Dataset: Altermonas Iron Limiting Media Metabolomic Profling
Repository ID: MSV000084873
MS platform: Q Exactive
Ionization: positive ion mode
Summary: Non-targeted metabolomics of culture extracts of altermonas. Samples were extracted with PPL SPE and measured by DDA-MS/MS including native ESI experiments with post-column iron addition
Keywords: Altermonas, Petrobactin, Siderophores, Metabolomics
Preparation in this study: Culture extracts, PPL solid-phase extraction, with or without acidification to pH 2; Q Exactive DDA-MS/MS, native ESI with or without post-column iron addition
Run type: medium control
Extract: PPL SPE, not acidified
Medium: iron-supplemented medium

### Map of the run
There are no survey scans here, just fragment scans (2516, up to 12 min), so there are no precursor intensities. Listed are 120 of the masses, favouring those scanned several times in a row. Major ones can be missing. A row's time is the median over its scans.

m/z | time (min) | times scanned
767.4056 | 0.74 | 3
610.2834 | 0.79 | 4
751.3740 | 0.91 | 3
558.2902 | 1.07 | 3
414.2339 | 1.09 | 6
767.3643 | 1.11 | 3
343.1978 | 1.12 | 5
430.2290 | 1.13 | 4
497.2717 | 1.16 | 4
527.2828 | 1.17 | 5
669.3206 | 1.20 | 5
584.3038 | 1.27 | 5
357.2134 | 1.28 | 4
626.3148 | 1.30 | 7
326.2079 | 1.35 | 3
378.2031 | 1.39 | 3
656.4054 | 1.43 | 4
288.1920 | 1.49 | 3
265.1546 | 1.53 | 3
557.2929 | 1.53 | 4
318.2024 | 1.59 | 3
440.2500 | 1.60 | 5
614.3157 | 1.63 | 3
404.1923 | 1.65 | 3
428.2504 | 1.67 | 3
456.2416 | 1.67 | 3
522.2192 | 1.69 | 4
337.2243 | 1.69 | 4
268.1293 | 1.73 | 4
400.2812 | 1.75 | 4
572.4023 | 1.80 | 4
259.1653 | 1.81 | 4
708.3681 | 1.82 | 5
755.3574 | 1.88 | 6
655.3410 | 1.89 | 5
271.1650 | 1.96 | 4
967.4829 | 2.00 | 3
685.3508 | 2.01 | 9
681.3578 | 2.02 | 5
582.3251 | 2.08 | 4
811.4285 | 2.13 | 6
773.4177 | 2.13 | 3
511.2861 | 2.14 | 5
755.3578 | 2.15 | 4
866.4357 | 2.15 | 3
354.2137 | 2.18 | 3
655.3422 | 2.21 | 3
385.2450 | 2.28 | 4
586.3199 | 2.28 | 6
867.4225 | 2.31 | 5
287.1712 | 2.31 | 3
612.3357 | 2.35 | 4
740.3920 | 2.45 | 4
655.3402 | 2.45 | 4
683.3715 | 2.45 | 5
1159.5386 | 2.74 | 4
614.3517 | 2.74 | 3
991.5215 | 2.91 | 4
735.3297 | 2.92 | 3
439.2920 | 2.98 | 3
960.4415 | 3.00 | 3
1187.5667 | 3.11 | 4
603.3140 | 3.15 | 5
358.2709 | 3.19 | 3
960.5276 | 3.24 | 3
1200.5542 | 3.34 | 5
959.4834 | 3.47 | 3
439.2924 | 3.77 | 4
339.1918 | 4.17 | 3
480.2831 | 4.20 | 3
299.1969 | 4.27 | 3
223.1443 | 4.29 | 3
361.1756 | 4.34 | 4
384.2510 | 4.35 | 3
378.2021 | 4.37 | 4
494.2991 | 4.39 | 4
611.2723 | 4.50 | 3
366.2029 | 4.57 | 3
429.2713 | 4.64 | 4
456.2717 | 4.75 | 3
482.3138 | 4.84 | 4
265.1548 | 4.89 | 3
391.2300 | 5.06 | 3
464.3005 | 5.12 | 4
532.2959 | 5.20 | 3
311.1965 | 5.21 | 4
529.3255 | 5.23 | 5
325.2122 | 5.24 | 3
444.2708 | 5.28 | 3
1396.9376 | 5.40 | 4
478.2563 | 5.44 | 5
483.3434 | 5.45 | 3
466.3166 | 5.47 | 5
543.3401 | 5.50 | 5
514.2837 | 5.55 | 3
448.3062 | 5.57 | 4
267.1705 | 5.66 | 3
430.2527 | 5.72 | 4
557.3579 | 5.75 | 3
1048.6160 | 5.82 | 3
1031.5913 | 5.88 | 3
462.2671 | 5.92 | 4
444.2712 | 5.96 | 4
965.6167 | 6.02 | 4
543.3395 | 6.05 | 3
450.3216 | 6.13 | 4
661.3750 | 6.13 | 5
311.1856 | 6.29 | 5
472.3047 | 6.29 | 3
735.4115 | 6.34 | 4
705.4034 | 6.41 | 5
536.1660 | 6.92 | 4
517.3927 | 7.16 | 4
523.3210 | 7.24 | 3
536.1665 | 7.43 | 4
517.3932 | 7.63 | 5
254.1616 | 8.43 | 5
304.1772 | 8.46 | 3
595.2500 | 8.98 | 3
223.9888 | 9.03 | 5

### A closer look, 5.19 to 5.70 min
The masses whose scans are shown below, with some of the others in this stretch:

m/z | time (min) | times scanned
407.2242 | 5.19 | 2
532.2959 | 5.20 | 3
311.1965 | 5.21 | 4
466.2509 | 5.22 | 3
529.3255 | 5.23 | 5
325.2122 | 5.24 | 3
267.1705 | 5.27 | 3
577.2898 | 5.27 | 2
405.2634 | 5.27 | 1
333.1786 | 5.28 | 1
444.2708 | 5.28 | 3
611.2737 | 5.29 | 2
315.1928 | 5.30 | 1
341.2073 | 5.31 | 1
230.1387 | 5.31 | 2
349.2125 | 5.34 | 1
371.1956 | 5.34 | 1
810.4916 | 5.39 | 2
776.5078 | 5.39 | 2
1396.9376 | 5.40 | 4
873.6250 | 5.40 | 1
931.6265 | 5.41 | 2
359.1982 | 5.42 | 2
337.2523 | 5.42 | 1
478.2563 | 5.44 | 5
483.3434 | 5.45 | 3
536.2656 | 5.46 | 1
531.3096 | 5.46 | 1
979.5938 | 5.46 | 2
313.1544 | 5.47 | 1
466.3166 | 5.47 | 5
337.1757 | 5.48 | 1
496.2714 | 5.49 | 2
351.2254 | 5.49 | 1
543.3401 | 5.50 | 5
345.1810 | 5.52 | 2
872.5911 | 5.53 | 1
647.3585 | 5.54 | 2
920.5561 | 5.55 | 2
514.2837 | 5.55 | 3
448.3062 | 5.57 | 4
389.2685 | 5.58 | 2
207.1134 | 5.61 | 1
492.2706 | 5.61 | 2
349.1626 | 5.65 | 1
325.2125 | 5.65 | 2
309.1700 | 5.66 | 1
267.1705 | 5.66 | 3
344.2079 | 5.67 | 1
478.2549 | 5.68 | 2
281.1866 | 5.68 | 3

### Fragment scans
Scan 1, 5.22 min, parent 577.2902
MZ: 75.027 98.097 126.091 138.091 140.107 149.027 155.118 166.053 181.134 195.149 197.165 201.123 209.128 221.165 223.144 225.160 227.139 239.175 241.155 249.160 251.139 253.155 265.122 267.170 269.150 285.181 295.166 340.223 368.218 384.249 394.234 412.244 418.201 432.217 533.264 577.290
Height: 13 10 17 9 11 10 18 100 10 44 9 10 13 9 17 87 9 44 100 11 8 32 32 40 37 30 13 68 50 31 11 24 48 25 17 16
Low-mass fragments fit 155.118 C8H15N2O+, 140.107 C8H14NO+, 138.091 C8H12NO+, 126.091 C7H12NO+, 98.097 C6H12N+. Formula candidates: C33H41N2O7+, score 0.11. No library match.

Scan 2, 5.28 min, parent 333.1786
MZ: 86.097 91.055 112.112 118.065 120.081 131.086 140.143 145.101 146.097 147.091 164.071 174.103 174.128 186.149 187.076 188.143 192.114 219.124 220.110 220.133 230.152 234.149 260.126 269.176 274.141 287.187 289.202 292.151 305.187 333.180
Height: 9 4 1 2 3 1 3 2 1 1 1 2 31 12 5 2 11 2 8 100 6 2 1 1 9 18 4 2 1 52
The ion is C16H26N2NaO4+. Another ion of the same compound would help confirm this.

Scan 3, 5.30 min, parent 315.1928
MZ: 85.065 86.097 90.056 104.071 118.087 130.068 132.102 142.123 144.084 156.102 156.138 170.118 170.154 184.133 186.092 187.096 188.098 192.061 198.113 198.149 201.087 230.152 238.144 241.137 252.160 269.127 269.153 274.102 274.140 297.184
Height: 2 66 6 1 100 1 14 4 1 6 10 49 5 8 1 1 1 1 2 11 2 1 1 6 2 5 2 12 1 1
Assigned product ions: 198.149 C11H20NO2+, 170.118 C9H16NO2+, 156.138 C9H18NO+, 132.102 C6H14NO2+, 118.087 C5H12NO2+, 86.097 C5H12N+. C15H27N2O5+; most likely C15H26N2O5 as [M+H]+. No structure assigned. Class: Carboxylic acids and derivatives.

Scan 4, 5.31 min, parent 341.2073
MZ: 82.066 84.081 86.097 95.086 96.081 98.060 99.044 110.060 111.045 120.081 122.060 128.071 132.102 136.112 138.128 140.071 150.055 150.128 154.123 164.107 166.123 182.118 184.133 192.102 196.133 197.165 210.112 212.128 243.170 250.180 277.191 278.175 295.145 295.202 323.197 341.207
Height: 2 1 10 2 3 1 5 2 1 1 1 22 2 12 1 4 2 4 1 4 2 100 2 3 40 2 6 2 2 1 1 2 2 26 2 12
Peaks explained: 196.133 C11H18NO2+, 182.118 C10H16NO2+. C17H29N2O5+; most likely C17H28N2O5 as [M+H]+. No structure assigned. Class: Carboxylic acids and derivatives.

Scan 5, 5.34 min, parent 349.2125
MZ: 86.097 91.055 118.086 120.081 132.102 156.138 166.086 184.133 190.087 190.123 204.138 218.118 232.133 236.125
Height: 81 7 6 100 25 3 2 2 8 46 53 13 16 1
Assigned product ions: 120.081 C8H10N+, 86.097 C5H12N+. C19H29N2O4+; most likely C19H28N2O4 as [M+H]+. No structure assigned. Class: Carboxylic acids and derivatives.

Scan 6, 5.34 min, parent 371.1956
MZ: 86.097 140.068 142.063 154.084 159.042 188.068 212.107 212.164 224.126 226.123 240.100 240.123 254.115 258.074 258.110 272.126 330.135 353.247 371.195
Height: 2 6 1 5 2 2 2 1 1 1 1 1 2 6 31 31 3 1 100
Appears at about the same time as scan 5, and together they fit one molecule, C19H28N2O4, as [M+H]+ there and [M+Na]+ here. So this ion is probably C19H28N2NaO4+.

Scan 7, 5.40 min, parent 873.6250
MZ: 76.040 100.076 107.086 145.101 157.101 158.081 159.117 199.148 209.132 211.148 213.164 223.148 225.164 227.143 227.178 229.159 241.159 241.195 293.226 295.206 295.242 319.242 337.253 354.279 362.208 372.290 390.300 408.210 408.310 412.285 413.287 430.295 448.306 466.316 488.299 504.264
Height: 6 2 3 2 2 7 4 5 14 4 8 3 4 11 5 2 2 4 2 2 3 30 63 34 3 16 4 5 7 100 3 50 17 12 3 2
C50H85N2O10+; most likely C50H81NO10 as [M+NH4]+. No structure assigned.
Chance of each structure:
CC(CCC(=O)NCC(=O)OC1CCC2(C)C(C1)CC(O)C1C2CC(O)C2(C)C(C(C)CCC(=O)O)CCC12)C1CCC2C3C(O)CC4CC(O)CCC4(C)C3CC(O)C12C as [M+NH4]+ 0.20
CC(CCC(=O)NC(O)C(O)NC(=O)CCC(C)C1CCC2C3C(O)CC4CC(O)CCC4(C)C3CC(O)C12C)C1CCC2C3C(O)CC4CC(O)CCC4(C)C3CC(O)C12C as [M+H]+ (in silico) 0.06
CC(CCC(=O)OC1CCC2(C)C(C1)CC(O)C1C2CC(O)C2(C)C(C(C)CCC(=O)NCC(=O)O)CCC12)C1CCC2C3C(O)CC4CC(O)CCC4(C)C3CC(O)C12C as [M+NH4]+ 0.05
something else 0.69

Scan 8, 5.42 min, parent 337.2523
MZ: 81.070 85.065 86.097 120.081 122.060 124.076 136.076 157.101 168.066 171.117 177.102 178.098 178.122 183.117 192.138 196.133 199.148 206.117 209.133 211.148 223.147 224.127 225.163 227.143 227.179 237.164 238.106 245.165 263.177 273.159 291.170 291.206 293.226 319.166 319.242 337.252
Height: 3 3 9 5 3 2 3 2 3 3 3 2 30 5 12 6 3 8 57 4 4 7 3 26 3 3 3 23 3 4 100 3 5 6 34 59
Losses from the precursor: H2O to 319.242. Best ion formula, uncertain: C24H33O+. May be an in-source fragment.

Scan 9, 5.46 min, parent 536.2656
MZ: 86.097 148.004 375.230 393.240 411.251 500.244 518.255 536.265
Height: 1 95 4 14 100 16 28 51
[M+Na]+ of C26H43NO7S; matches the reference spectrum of CC(CCC(=O)NCCS(=O)(=O)O)C1CCC2C3C(O)CC4CC(=O)CCC4(C)C3CC(O)C12C.

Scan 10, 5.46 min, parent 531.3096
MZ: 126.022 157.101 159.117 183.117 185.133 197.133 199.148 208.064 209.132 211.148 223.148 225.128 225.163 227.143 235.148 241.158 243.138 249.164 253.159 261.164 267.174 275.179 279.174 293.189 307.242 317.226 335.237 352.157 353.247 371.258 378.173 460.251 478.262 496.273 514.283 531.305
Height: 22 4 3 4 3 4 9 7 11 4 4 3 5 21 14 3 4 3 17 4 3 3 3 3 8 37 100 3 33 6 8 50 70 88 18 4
Elutes with scan 9, and together they fit one molecule, C26H43NO7S, as [M+Na]+ there and [M+NH4]+ here. So this ion is probably C26H47N2O7S+.
Chance of each structure for C26H43NO7S [M+NH4]+:
7-oxo-taurodeoxycholate, CC(CCC(=O)NCCS(=O)(=O)O)C1CCC2C3C(=O)CC4CC(O)CCC4(C)C3CC(O)C12C 0.44
something else 0.56

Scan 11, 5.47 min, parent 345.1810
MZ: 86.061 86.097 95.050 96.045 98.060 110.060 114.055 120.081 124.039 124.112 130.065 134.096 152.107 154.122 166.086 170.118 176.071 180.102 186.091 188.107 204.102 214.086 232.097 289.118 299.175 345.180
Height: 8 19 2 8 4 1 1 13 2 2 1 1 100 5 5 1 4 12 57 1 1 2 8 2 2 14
Assigned ions: 186.091 C12H12NO+, 152.107 C9H14NO+. C19H25N2O4+; most likely C19H24N2O4 as [M+H]+. No structure assigned. Class: Carboxylic acids and derivatives.

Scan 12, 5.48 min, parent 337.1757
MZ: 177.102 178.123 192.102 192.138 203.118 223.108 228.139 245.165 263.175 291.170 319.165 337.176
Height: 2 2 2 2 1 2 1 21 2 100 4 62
Fragment formulas: 291.170 C16H23N2O3+, 245.165 C15H21N2O+. C17H25N2O5+; most likely C17H24N2O5 as [M+H]+. No structure assigned. Class: Carboxylic acids and derivatives.

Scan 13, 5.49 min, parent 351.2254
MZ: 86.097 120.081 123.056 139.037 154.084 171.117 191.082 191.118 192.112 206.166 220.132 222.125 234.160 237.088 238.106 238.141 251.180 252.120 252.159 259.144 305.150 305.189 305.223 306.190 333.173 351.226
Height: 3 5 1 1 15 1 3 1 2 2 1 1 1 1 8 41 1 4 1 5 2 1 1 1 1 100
C17H32N2NaO4+; most likely C17H32N2O4 as [M+Na]+. No structure assigned. Class: Carboxylic acids and derivatives. Another ion of the same compound would help confirm this.

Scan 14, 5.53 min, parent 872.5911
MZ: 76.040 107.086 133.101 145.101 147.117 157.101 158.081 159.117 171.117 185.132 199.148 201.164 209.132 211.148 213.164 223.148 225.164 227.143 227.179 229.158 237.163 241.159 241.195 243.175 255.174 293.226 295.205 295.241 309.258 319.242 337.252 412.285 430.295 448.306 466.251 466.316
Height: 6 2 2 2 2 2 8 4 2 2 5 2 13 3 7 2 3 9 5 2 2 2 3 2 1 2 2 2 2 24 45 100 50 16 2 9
Low-mass fragments fit 158.081 C7H12NO3+, 76.040 C2H6NO2+. No confident formula. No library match.

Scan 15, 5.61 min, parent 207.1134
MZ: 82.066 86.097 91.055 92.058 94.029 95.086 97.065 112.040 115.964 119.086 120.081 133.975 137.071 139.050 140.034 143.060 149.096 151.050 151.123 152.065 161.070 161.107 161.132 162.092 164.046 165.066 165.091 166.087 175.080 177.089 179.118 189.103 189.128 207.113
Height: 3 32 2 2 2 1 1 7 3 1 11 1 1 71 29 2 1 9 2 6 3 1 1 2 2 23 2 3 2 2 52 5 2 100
Fragment formulas: 179.118 C10H15N2O+, 139.050 C6H7N2O2+. The ion is C11H15N2O2+.

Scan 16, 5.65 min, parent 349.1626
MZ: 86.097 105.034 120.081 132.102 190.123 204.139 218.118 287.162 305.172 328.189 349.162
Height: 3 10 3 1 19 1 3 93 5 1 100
C17H26NaO6+; most likely C17H26O6 as [M+Na]+. No structure assigned. Another ion of the same compound would help confirm this.

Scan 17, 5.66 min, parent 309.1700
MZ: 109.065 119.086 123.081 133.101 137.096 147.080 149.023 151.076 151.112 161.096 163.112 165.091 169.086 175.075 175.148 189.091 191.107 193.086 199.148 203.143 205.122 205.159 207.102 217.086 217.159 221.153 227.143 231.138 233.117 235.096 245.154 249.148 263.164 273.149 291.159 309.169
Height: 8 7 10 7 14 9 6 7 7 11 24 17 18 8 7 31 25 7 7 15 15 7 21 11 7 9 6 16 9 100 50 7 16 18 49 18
Assigned product ions: 291.159 C17H23O4+, 245.154 C16H21O2+, 235.096 C13H15O4+. The ion is C17H25O5+.

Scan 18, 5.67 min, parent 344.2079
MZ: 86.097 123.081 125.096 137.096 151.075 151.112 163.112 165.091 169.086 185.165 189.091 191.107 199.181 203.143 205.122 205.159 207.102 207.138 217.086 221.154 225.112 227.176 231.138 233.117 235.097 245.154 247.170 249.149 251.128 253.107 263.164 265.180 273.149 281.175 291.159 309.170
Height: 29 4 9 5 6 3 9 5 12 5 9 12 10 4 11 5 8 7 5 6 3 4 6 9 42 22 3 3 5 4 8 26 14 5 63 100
Comes out with scan 16, and together they fit one molecule, C17H26O6, as [M+Na]+ there and [M+NH4]+ here. The ion is then C17H30NO6+.

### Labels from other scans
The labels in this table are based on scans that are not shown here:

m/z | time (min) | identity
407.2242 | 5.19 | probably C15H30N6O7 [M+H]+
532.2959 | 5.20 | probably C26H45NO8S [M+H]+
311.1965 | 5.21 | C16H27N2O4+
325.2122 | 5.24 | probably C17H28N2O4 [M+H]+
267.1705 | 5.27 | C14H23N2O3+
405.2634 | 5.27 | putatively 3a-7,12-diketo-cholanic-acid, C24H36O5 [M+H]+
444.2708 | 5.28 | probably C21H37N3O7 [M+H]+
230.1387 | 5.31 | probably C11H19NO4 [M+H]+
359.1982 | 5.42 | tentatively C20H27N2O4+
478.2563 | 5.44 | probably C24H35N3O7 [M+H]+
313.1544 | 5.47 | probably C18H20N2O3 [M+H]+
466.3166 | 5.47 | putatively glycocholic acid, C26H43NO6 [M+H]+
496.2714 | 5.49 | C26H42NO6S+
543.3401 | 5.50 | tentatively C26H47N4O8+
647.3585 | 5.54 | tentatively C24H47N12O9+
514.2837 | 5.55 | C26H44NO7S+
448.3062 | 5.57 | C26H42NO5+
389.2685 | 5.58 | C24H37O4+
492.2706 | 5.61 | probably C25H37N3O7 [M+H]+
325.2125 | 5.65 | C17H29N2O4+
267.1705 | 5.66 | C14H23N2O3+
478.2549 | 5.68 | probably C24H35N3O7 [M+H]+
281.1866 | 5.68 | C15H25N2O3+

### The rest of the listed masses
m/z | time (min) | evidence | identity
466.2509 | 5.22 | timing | probably [M+Na]+ of the molecule that gives 444.2708 (C21H37N3O7)
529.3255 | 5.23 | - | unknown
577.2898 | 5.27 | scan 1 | unknown
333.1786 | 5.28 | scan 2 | probably C16H26N2NaO4+
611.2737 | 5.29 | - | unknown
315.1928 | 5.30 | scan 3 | probably C15H26N2O5 [M+H]+
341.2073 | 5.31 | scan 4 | probably C17H28N2O5 [M+H]+
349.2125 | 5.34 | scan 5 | probably C19H28N2O4 [M+H]+
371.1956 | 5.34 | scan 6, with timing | probably [M+Na]+ of the molecule that gives 349.2125 (C19H28N2O4)
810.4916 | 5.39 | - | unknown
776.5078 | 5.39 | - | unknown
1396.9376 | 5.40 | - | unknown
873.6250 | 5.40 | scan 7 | probably C50H81NO10 [M+NH4]+
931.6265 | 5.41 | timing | probably [2M+H]+ of the molecule that gives 466.3166 (putatively glycocholic acid)
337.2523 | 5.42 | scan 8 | tentatively C24H33O+
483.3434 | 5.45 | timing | probably [M+NH4]+ of the molecule that gives 466.3166 (putatively glycocholic acid)
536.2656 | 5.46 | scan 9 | putatively CC(CCC(=O)NCCS(=O)(=O)O)C1CCC2C3C(O)CC4CC(=O)CCC4(C)C3CC(O)C12C, C26H43NO7S [M+Na]+
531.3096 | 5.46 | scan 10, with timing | probably [M+NH4]+ of the molecule that gives 536.2656 (C26H43NO7S)
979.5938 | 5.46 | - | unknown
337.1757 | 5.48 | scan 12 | probably C17H24N2O5 [M+H]+
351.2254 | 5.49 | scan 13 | probably C17H32N2O4 [M+Na]+
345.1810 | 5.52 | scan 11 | probably C19H24N2O4 [M+H]+
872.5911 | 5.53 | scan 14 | unknown
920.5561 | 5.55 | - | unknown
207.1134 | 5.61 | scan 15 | C11H15N2O2+
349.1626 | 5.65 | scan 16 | probably C17H26O6 [M+Na]+
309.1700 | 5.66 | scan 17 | C17H25O5+
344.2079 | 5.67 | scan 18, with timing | probably [M+NH4]+ of the molecule that gives 349.1626 (C17H26O6)

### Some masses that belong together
- At 5.28 min, 2 masses probably come from one molecule, C21H37N3O7: 444.2708 [M+H]+ and 466.2509 [M+Na]+.
- At 5.34 min, 2 masses probably come from one molecule, C19H28N2O4: 349.2125 [M+H]+ and 371.1956 [M+Na]+.
- At 5.46 min, 2 masses probably come from one molecule, putatively CC(CCC(=O)NCCS(=O)(=O)O)C1CCC2C3C(O)CC4CC(=O)CCC4(C)C3CC(O)C12C (C26H43NO7S): 536.2656 [M+Na]+ and 531.3096 [M+NH4]+.
- At 5.47 min, 3 masses probably come from one molecule, putatively glycocholic acid (C26H43NO6): 466.3166 [M+H]+, 483.3434 [M+NH4]+ and 931.6265 [2M+H]+.
- At 5.65 min, 2 masses probably come from one molecule, C17H26O6: 349.1626 [M+Na]+ and 344.2079 [M+NH4]+.